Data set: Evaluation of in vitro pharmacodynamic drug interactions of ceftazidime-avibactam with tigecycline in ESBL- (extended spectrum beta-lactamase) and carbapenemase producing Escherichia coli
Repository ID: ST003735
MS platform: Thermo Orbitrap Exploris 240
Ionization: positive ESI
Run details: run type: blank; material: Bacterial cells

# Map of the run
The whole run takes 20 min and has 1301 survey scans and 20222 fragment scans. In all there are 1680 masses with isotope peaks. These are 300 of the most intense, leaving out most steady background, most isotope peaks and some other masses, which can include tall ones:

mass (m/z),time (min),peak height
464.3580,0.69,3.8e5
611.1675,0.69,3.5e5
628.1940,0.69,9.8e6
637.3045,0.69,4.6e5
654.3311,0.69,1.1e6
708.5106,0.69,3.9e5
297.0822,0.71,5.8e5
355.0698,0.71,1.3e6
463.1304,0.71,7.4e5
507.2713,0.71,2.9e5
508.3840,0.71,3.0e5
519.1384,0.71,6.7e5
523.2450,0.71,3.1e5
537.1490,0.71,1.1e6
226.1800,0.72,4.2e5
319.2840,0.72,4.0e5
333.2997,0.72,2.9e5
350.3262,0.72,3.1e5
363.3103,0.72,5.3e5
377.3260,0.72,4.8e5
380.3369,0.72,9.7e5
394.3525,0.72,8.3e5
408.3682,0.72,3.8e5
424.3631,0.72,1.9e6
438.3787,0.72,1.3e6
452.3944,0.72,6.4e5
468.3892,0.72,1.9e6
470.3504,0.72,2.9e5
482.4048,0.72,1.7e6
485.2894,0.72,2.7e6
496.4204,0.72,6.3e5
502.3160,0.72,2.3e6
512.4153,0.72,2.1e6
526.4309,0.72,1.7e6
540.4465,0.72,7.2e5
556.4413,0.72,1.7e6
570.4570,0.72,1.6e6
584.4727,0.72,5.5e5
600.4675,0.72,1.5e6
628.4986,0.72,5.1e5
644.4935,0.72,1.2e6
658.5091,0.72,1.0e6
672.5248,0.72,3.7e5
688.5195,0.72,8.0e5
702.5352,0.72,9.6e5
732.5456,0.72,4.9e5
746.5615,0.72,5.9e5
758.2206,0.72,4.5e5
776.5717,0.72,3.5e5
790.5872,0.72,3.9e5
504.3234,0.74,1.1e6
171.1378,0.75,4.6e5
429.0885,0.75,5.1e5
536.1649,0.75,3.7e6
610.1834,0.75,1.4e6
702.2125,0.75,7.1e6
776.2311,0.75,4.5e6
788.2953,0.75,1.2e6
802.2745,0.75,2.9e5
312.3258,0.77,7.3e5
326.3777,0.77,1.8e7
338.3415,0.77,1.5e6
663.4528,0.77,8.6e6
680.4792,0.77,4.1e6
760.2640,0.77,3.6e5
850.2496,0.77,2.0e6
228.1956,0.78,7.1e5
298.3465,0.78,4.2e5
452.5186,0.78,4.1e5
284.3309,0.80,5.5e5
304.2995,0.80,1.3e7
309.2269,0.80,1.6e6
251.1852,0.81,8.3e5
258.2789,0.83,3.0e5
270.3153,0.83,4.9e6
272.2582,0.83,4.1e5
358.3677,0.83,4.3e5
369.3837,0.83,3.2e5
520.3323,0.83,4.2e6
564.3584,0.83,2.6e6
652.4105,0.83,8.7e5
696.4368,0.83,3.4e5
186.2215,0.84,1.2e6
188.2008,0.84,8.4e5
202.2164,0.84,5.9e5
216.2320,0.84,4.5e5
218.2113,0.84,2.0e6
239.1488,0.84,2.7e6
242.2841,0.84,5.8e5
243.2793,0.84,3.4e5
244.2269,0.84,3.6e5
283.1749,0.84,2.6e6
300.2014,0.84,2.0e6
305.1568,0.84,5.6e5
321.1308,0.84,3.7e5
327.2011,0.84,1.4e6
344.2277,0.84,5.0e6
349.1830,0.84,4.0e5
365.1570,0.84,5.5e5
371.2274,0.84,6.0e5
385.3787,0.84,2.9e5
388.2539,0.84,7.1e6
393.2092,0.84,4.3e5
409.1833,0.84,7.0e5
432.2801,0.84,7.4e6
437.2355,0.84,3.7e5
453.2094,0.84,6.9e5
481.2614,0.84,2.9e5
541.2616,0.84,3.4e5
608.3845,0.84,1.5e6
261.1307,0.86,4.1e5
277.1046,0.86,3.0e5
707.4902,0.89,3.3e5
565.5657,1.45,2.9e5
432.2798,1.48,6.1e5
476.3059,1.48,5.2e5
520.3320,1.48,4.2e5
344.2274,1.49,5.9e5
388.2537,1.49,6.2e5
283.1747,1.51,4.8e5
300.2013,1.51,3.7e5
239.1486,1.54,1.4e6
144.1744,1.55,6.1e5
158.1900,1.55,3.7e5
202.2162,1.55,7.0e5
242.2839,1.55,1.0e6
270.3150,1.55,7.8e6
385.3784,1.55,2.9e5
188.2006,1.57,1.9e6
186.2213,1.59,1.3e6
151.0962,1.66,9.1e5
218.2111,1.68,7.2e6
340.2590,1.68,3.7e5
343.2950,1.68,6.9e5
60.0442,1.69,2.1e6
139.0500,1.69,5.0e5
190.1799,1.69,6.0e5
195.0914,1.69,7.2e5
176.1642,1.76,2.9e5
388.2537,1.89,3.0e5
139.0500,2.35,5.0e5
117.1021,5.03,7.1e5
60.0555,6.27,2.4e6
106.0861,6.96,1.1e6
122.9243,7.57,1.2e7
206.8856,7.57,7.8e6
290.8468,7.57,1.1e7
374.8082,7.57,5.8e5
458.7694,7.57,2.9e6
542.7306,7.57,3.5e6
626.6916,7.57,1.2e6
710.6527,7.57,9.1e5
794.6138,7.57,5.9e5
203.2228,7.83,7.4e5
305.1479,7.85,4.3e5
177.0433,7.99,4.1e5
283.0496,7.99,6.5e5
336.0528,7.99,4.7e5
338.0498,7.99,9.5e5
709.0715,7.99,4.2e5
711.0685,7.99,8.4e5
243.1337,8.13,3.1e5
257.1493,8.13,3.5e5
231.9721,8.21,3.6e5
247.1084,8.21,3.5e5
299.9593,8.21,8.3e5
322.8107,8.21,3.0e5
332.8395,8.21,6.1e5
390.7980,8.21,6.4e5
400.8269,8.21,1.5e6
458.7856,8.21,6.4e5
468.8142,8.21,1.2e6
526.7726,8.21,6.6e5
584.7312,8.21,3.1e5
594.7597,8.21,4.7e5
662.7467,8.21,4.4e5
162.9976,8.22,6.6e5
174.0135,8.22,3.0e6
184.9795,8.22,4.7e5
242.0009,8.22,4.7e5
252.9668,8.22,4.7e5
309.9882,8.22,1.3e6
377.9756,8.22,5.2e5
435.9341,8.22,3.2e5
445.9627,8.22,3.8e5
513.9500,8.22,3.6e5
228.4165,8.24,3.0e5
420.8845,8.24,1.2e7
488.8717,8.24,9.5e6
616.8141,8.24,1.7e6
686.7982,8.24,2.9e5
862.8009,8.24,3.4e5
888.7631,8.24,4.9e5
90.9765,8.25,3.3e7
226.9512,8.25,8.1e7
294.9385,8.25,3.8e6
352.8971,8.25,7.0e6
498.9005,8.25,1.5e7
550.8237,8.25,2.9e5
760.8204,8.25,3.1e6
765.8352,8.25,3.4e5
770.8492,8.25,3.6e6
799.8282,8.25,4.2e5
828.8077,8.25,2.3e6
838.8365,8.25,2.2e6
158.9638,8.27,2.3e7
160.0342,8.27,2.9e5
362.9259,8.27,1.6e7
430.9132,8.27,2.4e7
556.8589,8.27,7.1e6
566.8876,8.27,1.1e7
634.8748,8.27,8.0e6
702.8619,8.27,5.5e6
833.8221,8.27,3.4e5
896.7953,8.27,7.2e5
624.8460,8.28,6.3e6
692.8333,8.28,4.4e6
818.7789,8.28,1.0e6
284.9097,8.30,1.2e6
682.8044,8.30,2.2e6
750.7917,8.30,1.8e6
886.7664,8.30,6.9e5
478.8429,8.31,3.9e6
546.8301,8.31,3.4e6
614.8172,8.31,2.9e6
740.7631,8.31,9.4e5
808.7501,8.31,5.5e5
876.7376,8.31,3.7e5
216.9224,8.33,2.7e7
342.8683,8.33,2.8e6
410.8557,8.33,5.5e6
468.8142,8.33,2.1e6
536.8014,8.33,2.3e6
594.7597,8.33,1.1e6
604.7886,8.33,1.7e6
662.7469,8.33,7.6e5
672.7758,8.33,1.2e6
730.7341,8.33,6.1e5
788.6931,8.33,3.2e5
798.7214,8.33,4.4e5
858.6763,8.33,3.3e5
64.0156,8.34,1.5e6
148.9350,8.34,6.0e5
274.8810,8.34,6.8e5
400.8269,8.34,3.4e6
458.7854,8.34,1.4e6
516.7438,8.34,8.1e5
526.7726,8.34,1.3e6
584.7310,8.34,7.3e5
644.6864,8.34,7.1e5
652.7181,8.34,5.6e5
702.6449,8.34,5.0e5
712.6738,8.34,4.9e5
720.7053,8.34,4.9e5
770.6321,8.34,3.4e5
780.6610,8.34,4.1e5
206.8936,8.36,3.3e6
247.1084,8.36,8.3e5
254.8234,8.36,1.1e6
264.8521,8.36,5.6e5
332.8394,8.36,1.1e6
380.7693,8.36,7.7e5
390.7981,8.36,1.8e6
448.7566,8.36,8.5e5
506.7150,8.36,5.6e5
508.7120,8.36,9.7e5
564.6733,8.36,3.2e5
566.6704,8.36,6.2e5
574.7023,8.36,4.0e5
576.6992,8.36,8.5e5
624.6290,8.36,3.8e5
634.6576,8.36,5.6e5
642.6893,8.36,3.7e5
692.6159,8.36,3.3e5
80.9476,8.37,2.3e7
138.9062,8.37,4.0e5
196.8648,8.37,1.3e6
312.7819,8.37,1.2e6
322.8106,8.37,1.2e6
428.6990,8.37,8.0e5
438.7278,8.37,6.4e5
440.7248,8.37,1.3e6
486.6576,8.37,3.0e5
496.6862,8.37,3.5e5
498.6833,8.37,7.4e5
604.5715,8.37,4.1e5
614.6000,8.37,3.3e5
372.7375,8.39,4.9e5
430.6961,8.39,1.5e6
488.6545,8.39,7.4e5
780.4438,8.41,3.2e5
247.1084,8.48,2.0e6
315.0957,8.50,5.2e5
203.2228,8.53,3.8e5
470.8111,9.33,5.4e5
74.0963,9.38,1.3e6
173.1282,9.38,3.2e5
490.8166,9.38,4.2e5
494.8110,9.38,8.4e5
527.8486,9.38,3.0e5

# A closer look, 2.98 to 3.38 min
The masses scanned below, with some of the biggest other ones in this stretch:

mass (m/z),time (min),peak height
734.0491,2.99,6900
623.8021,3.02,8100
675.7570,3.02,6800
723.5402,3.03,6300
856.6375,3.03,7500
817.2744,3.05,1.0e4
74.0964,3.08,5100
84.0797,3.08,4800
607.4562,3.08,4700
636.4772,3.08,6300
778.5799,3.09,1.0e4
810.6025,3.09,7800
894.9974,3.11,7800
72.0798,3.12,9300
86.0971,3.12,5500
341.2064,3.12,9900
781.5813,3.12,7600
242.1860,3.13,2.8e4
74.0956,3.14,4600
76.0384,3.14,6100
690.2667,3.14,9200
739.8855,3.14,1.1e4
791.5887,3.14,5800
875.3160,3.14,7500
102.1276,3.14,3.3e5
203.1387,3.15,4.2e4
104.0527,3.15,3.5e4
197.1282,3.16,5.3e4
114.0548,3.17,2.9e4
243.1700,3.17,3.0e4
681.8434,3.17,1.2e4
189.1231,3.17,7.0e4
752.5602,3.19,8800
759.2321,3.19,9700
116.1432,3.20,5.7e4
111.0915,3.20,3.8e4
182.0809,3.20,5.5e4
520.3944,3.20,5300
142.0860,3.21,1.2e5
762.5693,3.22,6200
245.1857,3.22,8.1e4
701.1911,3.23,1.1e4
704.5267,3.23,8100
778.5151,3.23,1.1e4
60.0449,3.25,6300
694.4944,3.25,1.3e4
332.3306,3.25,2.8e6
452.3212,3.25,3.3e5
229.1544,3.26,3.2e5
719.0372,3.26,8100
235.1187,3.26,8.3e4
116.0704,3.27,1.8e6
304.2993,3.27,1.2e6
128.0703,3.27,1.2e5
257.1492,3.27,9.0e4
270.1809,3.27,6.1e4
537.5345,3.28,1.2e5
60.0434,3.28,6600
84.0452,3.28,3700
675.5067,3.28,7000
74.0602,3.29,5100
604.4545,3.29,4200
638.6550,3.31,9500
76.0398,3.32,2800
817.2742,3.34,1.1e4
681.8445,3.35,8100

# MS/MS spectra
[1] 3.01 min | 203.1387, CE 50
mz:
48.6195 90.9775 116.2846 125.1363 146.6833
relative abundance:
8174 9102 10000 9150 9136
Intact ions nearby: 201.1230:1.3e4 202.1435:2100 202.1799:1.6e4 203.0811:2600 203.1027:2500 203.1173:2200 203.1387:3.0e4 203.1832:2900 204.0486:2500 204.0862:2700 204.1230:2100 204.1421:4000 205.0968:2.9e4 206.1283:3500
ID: Best ion formula, uncertain: C9H19N2O3+. A better scan would help confirm this. Some main peaks are unassigned, so the spectrum may be mixed.

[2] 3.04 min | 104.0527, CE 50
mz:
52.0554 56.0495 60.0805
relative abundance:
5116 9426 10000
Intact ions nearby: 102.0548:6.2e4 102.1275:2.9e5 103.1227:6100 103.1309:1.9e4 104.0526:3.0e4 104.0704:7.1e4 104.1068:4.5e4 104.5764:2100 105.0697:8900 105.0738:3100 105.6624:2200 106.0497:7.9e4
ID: Composition C4H10NS+; not identified further. May be an in-source fragment. Estimated probability 1.00.
Annotated peaks:
60.0805 C3H10N+ (loss of CS)
56.0495 C3H6N+ (loss of CH4S)

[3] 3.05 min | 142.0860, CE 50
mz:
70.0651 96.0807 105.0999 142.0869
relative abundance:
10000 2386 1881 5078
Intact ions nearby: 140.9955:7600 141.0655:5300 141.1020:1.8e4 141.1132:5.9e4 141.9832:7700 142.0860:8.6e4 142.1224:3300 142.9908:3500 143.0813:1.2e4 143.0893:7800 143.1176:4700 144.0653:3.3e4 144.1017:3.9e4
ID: Composition C7H12NO2+; not identified further. Estimated probability 0.99.
Annotated peaks:
142.0869 precursor
96.0807 C6H10N+ (loss of CH2O2)
70.0651 C4H8N+ (loss of C3H4O2)

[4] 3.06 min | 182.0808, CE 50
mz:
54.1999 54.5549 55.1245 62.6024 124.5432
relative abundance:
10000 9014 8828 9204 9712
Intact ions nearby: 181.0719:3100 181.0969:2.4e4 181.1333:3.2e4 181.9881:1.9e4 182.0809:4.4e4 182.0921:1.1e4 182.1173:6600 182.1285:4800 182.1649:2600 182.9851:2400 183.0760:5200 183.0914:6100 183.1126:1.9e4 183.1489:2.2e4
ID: Composition C9H12NO3+; not identified further. A better scan would help confirm this. Some main peaks are unassigned, so the spectrum may be mixed.

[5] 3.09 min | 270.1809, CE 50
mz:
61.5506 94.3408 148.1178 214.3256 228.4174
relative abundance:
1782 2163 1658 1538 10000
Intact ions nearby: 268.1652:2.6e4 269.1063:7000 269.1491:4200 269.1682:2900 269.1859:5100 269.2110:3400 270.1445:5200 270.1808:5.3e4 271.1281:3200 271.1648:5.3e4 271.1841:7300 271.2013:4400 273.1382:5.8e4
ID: Composition C13H24N3O3+; not identified further. A better scan would help confirm this. Some main peaks are unassigned, so the spectrum may be mixed.

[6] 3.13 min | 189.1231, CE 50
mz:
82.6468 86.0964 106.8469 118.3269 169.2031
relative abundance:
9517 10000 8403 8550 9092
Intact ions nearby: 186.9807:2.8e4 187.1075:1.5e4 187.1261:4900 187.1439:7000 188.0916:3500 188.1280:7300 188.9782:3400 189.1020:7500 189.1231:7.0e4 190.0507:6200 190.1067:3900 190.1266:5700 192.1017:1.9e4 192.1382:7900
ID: C8H17N2O3+; most likely C8H16N2O3 as [M+H]+. No structure assigned. Some main peaks are unassigned, so the spectrum may be mixed.

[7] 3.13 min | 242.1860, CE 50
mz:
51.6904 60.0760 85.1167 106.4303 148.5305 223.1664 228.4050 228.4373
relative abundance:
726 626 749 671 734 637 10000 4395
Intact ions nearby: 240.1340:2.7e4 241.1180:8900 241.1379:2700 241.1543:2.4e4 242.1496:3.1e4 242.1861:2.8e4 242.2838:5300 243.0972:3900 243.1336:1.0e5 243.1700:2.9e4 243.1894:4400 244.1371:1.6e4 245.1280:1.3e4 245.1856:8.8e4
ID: Composition C12H24N3O2+; not identified further. A better scan would help confirm this. Some main peaks are unassigned, so the spectrum may be mixed. The spectrum may be mixed.

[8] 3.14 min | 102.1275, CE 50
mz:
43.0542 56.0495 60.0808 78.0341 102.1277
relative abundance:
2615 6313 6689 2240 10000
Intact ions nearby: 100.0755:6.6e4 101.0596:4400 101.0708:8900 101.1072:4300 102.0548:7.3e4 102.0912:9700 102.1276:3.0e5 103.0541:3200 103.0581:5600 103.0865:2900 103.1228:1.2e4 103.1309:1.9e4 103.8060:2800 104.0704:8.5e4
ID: Composition C6H16N+; not identified further. Estimated probability 1.00.
Annotated peaks:
102.1277 precursor
60.0808 C3H10N+ (loss of C3H6)
43.0542 C3H7+ (loss of C3H9N)

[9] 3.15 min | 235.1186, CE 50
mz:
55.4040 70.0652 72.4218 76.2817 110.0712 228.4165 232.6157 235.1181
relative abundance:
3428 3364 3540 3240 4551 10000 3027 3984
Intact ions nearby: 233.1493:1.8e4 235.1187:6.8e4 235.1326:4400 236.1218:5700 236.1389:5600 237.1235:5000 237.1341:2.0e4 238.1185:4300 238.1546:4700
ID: Composition C11H15N4O2+; not identified further. Some main peaks are unassigned, so the spectrum may be mixed.

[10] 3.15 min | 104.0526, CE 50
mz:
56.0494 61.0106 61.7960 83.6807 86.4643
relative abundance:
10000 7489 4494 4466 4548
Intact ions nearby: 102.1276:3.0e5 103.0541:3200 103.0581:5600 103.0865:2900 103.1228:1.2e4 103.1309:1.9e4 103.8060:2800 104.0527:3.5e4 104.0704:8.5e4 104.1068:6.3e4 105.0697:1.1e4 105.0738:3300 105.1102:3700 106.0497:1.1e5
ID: Composition C4H10NS+; not identified further. May be an in-source fragment. Estimated probability 1.00. The spectrum may be mixed.
Annotated peaks:
61.0106 C2H5S+ (loss of C2H5N)
56.0494 C3H6N+ (loss of CH4S)

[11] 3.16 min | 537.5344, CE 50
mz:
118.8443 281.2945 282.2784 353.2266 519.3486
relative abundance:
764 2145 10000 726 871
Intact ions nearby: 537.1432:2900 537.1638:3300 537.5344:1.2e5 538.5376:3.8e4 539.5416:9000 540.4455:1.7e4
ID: Composition C34H69N2O2+; not identified further. Estimated probability 0.98.
Annotated peaks:
282.2784 C18H36NO+
281.2945 C18H37N2+
Chance of each structure for C34H68N2O2 [M+H]+:
N-[2-(hexadecanoylamino)ethyl]hexadecanamide, CCCCCCCCCCCCCCCC(=O)NCCNC(=O)CCCCCCCCCCCCCCC (26%)
2-hexyl-N-[2-(2-hexyldecanoylamino)ethyl]decanamide, CCCCCCCCC(CCCCCC)C(=O)NCCNC(=O)C(CCCCCC)CCCCCCCC (5%)
not listed (69%)

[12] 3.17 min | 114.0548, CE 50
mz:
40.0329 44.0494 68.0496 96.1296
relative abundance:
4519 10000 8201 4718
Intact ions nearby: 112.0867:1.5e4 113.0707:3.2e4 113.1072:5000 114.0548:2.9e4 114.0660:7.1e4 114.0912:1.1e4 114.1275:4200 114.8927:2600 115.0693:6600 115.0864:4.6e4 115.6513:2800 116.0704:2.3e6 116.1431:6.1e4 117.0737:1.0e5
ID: C5H8NO2+; most likely C5H7NO2 as [M+H]+. No structure assigned. Estimated probability 0.74. The spectrum may be mixed.
Annotated peaks:
68.0496 C4H6N+ (loss of CH2O2)
44.0494 C2H6N+ (loss of C3H2O2)
Chance of each structure for C5H7NO2 [M+H]+:
1-Pyrroline-5-carboxylic acid, O=C(O)C1CCC=N1 (21%)
2,5-Dihydro-1H-pyrrole-2-carboxylic acid, O=C(O)C1C=CCN1 (5%)
3,4-Dihydro-2H-pyrrole-5-carboxylic acid, O=C(O)C1=NCCC1 (4%)
Acetic acid, 2-(prop-2-ynylamino)-, C#CCNCC(=O)O (4%)
not listed (66%)

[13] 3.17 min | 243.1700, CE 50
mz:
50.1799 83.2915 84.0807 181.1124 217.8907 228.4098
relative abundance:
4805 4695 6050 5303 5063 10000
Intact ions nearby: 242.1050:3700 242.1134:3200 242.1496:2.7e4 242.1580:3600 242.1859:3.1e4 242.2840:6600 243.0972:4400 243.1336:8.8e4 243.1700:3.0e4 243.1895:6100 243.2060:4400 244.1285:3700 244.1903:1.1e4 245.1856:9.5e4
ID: Composition C12H23N2O3+; not identified further. A better scan would help confirm this. Some main peaks are unassigned, so the spectrum may be mixed. The spectrum may be mixed.

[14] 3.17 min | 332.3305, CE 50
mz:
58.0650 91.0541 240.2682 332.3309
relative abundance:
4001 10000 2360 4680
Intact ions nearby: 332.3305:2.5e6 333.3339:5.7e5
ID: [M]+ of C23H42N: Benzyl-dimethyl-tetradecylammonium, CCCCCCCCCCCCCC[N+](C)(C)Cc1ccccc1, or an isomer much like it. Estimated probability 0.97.
Annotated peaks:
332.3309 precursor
240.2682 C16H34N+ (loss of C7H8)
91.0541 C7H7+
58.0650 C3H8N+

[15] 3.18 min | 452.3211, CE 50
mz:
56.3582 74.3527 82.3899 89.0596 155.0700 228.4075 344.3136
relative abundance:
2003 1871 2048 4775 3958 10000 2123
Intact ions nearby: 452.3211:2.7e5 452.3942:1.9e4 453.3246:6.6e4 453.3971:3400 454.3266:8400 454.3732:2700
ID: Composition C22H46NO8+; not identified further. A better scan would help confirm this. Some main peaks are unassigned, so the spectrum may be mixed.

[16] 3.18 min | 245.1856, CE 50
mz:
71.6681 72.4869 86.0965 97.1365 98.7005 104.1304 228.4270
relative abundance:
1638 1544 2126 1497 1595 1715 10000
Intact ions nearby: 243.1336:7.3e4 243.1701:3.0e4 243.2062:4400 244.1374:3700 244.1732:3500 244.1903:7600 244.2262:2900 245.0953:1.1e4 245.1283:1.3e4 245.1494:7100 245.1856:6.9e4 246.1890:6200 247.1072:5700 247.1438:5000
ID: Best ion formula, uncertain: C12H25N2O3+. Some main peaks are unassigned, so the spectrum may be mixed.

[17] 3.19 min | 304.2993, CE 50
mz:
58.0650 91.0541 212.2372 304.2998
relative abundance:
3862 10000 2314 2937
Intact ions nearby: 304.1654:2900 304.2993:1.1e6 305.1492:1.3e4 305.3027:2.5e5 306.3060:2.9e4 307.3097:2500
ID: Composition C21H38N+; not identified further. Estimated probability 1.00. Likely class: Benzene and substituted derivatives.
Annotated peaks:
304.2998 precursor
212.2372 C14H30N+ (loss of C7H8)
91.0541 C7H7+
58.0650 C3H8N+

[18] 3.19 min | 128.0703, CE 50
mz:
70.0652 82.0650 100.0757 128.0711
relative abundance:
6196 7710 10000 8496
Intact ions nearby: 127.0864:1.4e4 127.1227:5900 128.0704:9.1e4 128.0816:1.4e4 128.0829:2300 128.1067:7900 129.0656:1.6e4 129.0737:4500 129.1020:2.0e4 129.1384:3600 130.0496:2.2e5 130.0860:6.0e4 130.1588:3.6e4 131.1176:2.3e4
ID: Composition C6H10NO2+; not identified further. Estimated probability 0.99.
Annotated peaks:
128.0711 precursor
100.0757 C5H10NO+ (loss of CO)
82.0650 C5H8N+ (loss of CH2O2)
70.0652 C4H8N+ (loss of C2H2O2)
Chance of each structure for C6H9NO2 [M+H]+:
5,6,7,7a-tetrahydro-3H-pyrrolo[1,2-c][1,3]oxazol-1-one, O=C1OCN2CCCC12 (21%)
not listed (79%)

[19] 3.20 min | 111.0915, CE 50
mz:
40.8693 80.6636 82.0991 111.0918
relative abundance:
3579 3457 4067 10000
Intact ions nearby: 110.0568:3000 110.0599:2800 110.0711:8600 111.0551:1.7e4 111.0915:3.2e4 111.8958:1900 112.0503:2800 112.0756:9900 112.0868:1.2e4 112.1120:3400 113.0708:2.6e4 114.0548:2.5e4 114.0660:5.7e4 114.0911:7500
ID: Best ion formula, uncertain: C6H11N2+. This ion alone may not settle the call.

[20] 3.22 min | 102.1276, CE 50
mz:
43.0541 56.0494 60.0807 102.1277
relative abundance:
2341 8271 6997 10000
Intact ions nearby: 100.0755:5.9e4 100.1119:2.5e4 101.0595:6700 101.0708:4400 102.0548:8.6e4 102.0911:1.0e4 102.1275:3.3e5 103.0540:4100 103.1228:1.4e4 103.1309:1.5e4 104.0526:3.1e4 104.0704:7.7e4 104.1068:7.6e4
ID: Composition C6H16N+; not identified further. Estimated probability 1.00.
Annotated peaks:
102.1277 precursor
60.0807 C3H10N+ (loss of C3H6)
43.0541 C3H7+ (loss of C3H9N)

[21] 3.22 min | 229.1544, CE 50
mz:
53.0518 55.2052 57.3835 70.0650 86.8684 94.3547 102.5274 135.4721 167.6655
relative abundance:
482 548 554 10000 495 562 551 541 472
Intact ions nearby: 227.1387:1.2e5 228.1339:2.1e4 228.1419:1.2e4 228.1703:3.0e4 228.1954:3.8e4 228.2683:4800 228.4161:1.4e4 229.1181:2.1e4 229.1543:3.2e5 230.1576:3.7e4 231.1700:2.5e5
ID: Best ion formula, uncertain: C11H21N2O3+. Estimated probability 0.83.
Annotated peaks:
70.0650 C4H8N+ (loss of C7H13NO3)

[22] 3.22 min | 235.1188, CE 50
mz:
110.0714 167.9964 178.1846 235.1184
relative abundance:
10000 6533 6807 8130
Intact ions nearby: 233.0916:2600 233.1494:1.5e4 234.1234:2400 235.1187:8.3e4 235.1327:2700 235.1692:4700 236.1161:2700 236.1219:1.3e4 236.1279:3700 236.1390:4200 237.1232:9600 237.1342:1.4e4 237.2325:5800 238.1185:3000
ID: Composition C11H15N4O2+; not identified further. A better scan would help confirm this.

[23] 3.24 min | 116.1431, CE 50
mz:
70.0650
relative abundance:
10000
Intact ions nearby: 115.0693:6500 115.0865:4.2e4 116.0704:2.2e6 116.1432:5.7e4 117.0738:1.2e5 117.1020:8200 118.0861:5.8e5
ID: Best ion formula, uncertain: C7H18N+. Some main peaks are unassigned, so the spectrum may be mixed. The spectrum may be mixed.

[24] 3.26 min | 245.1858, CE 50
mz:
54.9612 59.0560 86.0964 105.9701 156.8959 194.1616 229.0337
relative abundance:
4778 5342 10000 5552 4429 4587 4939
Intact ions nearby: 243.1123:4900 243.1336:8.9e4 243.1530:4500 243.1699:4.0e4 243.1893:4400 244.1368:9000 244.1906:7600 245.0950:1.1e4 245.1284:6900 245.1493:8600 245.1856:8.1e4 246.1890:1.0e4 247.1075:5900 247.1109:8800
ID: Composition C12H25N2O3+; not identified further. A better scan would help confirm this. Some main peaks are unassigned, so the spectrum may be mixed.

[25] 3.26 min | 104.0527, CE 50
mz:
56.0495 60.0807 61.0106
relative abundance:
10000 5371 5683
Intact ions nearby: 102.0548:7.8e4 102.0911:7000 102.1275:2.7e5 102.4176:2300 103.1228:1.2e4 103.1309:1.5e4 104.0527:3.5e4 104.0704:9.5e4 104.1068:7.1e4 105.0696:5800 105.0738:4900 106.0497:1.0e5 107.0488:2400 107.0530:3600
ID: C4H10NS+; most likely C4H9NS as [M+H]+. No structure assigned. Estimated probability 0.84. The spectrum may be mixed.
Annotated peaks:
61.0106 C2H5S+ (loss of C2H5N)
60.0807 C3H10N+ (loss of CS)
56.0495 C3H6N+ (loss of CH4S)

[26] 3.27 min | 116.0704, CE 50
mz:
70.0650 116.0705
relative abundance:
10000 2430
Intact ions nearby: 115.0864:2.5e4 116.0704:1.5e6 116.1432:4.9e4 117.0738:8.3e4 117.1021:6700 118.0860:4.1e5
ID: Tentatively Proline, O=C(O)C1CCCN1 or a related isomer (C5H9NO2, [M+H]+). Estimated probability 0.66. Likely class: Carboxylic acids and derivatives.
Annotated peaks:
116.0705 precursor
70.0650 C4H8N+ (loss of CH2O2)
Chance of each structure for C5H9NO2 [M+H]+:
Proline, O=C(O)C1CCCN1 (45%)
not listed (55%)

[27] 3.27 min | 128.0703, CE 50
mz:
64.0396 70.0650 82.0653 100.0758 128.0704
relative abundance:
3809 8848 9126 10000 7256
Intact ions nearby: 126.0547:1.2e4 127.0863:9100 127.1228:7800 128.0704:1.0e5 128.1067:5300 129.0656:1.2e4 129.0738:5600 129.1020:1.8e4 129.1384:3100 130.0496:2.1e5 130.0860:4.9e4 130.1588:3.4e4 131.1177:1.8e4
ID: C6H10NO2+; most likely C6H9NO2 as [M+H]+. No structure assigned. Estimated probability 0.78.
Annotated peaks:
128.0704 precursor
100.0758 C5H10NO+ (loss of CO)
82.0653 C5H8N+ (loss of CH2O2)
70.0650 C4H8N+ (loss of C2H2O2)
64.0396 CH6NO2+ (loss of C5H4)

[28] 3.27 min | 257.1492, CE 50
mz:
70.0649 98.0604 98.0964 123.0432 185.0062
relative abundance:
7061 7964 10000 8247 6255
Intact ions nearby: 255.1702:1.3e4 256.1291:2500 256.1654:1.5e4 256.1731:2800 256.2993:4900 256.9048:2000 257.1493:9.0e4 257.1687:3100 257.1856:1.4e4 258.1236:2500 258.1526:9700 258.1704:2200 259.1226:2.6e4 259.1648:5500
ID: C12H21N2O4+; most likely C12H20N2O4 as [M+H]+. No structure assigned. Estimated probability 0.71. Likely class: Carboxylic acids and derivatives. A better scan would help confirm this.
Annotated peaks:
123.0432 C7H7O2+ (loss of C5H14N2O2)
98.0964 C6H12N+ (loss of C6H9NO4)
98.0604 C5H8NO+ (loss of C7H13NO3)
70.0649 C4H8N+ (loss of C8H13NO4)
Chance of each structure for C12H20N2O4 [M+H]+:
CCC(C)C(NC(=O)CN1CCCC1=O)C(=O)O (9%)
CC(C)CC(NC(=O)C1CCCN1C=O)C(=O)O (in silico) (5%)
CCC(C)C(NC(=O)C1CCCN1C=O)C(=O)O (in silico) (5%)
CC(C)CC(NC(=O)CN1CCCC1=O)C(=O)O (3%)
not listed (78%)

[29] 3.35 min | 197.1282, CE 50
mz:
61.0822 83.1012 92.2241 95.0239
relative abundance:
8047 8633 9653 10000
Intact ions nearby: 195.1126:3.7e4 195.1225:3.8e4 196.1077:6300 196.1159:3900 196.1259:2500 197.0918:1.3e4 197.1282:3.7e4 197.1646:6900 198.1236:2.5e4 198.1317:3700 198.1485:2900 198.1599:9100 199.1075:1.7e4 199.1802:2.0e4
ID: Composition C10H17N2O2+; not identified further. Some main peaks are unassigned, so the spectrum may be mixed.

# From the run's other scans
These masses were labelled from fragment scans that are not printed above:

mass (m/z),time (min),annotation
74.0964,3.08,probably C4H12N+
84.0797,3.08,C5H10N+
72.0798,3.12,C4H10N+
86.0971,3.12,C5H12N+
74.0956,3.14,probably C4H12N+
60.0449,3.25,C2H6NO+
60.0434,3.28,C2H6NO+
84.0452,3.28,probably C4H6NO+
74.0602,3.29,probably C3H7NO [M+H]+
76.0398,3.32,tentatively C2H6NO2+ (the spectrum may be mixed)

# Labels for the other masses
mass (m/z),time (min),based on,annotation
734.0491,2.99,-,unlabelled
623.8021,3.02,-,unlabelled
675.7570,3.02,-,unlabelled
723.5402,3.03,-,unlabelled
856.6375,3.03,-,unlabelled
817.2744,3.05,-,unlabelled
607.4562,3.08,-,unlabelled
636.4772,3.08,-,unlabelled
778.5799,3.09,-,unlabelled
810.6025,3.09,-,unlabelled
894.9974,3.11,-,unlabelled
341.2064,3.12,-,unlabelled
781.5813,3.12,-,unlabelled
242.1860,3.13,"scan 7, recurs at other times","probably C12H24N3O2+ (the spectrum may be mixed) (perhaps background, or a peak's tail)"
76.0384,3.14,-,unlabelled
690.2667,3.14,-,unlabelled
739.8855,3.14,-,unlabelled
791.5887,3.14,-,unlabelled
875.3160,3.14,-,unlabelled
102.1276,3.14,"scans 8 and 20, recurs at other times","C6H16N+ (perhaps background, or a peak's tail)"
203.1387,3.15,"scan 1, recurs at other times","tentatively C9H19N2O3+ (the spectrum may be mixed) (perhaps background, or a peak's tail)"
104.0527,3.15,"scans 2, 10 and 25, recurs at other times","probably C4H9NS [M+H]+ (the spectrum may be mixed) (perhaps background, or a peak's tail)"
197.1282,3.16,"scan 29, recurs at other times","probably C10H17N2O2+ (the spectrum may be mixed) (perhaps background, or a peak's tail)"
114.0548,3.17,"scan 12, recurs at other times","probably C5H7NO2 [M+H]+ (the spectrum may be mixed) (perhaps background, or a peak's tail)"
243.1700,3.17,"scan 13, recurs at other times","probably C12H23N2O3+ (the spectrum may be mixed) (perhaps background, or a peak's tail)"
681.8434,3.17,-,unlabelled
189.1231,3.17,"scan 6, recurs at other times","probably C8H16N2O3 [M+H]+ (the spectrum may be mixed) (perhaps background, or a peak's tail)"
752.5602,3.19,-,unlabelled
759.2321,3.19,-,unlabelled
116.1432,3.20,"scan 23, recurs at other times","tentatively C7H18N+ (the spectrum may be mixed) (perhaps background, or a peak's tail)"
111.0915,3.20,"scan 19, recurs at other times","tentatively C6H11N2+ (perhaps background, or a peak's tail)"
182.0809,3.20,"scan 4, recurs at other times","probably C9H12NO3+ (the spectrum may be mixed) (perhaps background, or a peak's tail)"
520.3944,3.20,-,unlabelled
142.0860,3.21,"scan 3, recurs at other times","C7H12NO2+ (perhaps background, or a peak's tail)"
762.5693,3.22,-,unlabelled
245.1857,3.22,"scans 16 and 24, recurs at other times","tentatively C12H25N2O3+ (the spectrum may be mixed) (perhaps background, or a peak's tail)"
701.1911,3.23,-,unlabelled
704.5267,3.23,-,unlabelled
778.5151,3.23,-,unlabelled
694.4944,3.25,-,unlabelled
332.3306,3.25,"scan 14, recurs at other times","Benzyl-dimethyl-tetradecylammonium or an isomer, C23H42N [M]+, usually a lab contaminant (perhaps background, or a peak's tail)"
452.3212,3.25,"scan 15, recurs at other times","probably C22H46NO8+ (the spectrum may be mixed) (perhaps background, or a peak's tail)"
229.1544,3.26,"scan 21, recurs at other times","tentatively C11H21N2O3+ (perhaps background, or a peak's tail)"
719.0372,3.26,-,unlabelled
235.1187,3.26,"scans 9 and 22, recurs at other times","probably C11H15N4O2+ (the spectrum may be mixed) (perhaps background, or a peak's tail)"
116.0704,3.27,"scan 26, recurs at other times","tentatively Proline or an isomer, C5H9NO2 [M+H]+ (perhaps background, or a peak's tail)"
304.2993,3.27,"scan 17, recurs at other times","C21H38N+ (perhaps background, or a peak's tail)"
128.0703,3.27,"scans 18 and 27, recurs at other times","probably C6H9NO2 [M+H]+ (perhaps background, or a peak's tail)"
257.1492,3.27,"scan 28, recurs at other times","probably C12H20N2O4 [M+H]+ (perhaps background, or a peak's tail)"
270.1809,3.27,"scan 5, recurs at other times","probably C13H24N3O3+ (the spectrum may be mixed) (perhaps background, or a peak's tail)"
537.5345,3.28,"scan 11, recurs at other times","C34H69N2O2+ (perhaps background, or a peak's tail)"
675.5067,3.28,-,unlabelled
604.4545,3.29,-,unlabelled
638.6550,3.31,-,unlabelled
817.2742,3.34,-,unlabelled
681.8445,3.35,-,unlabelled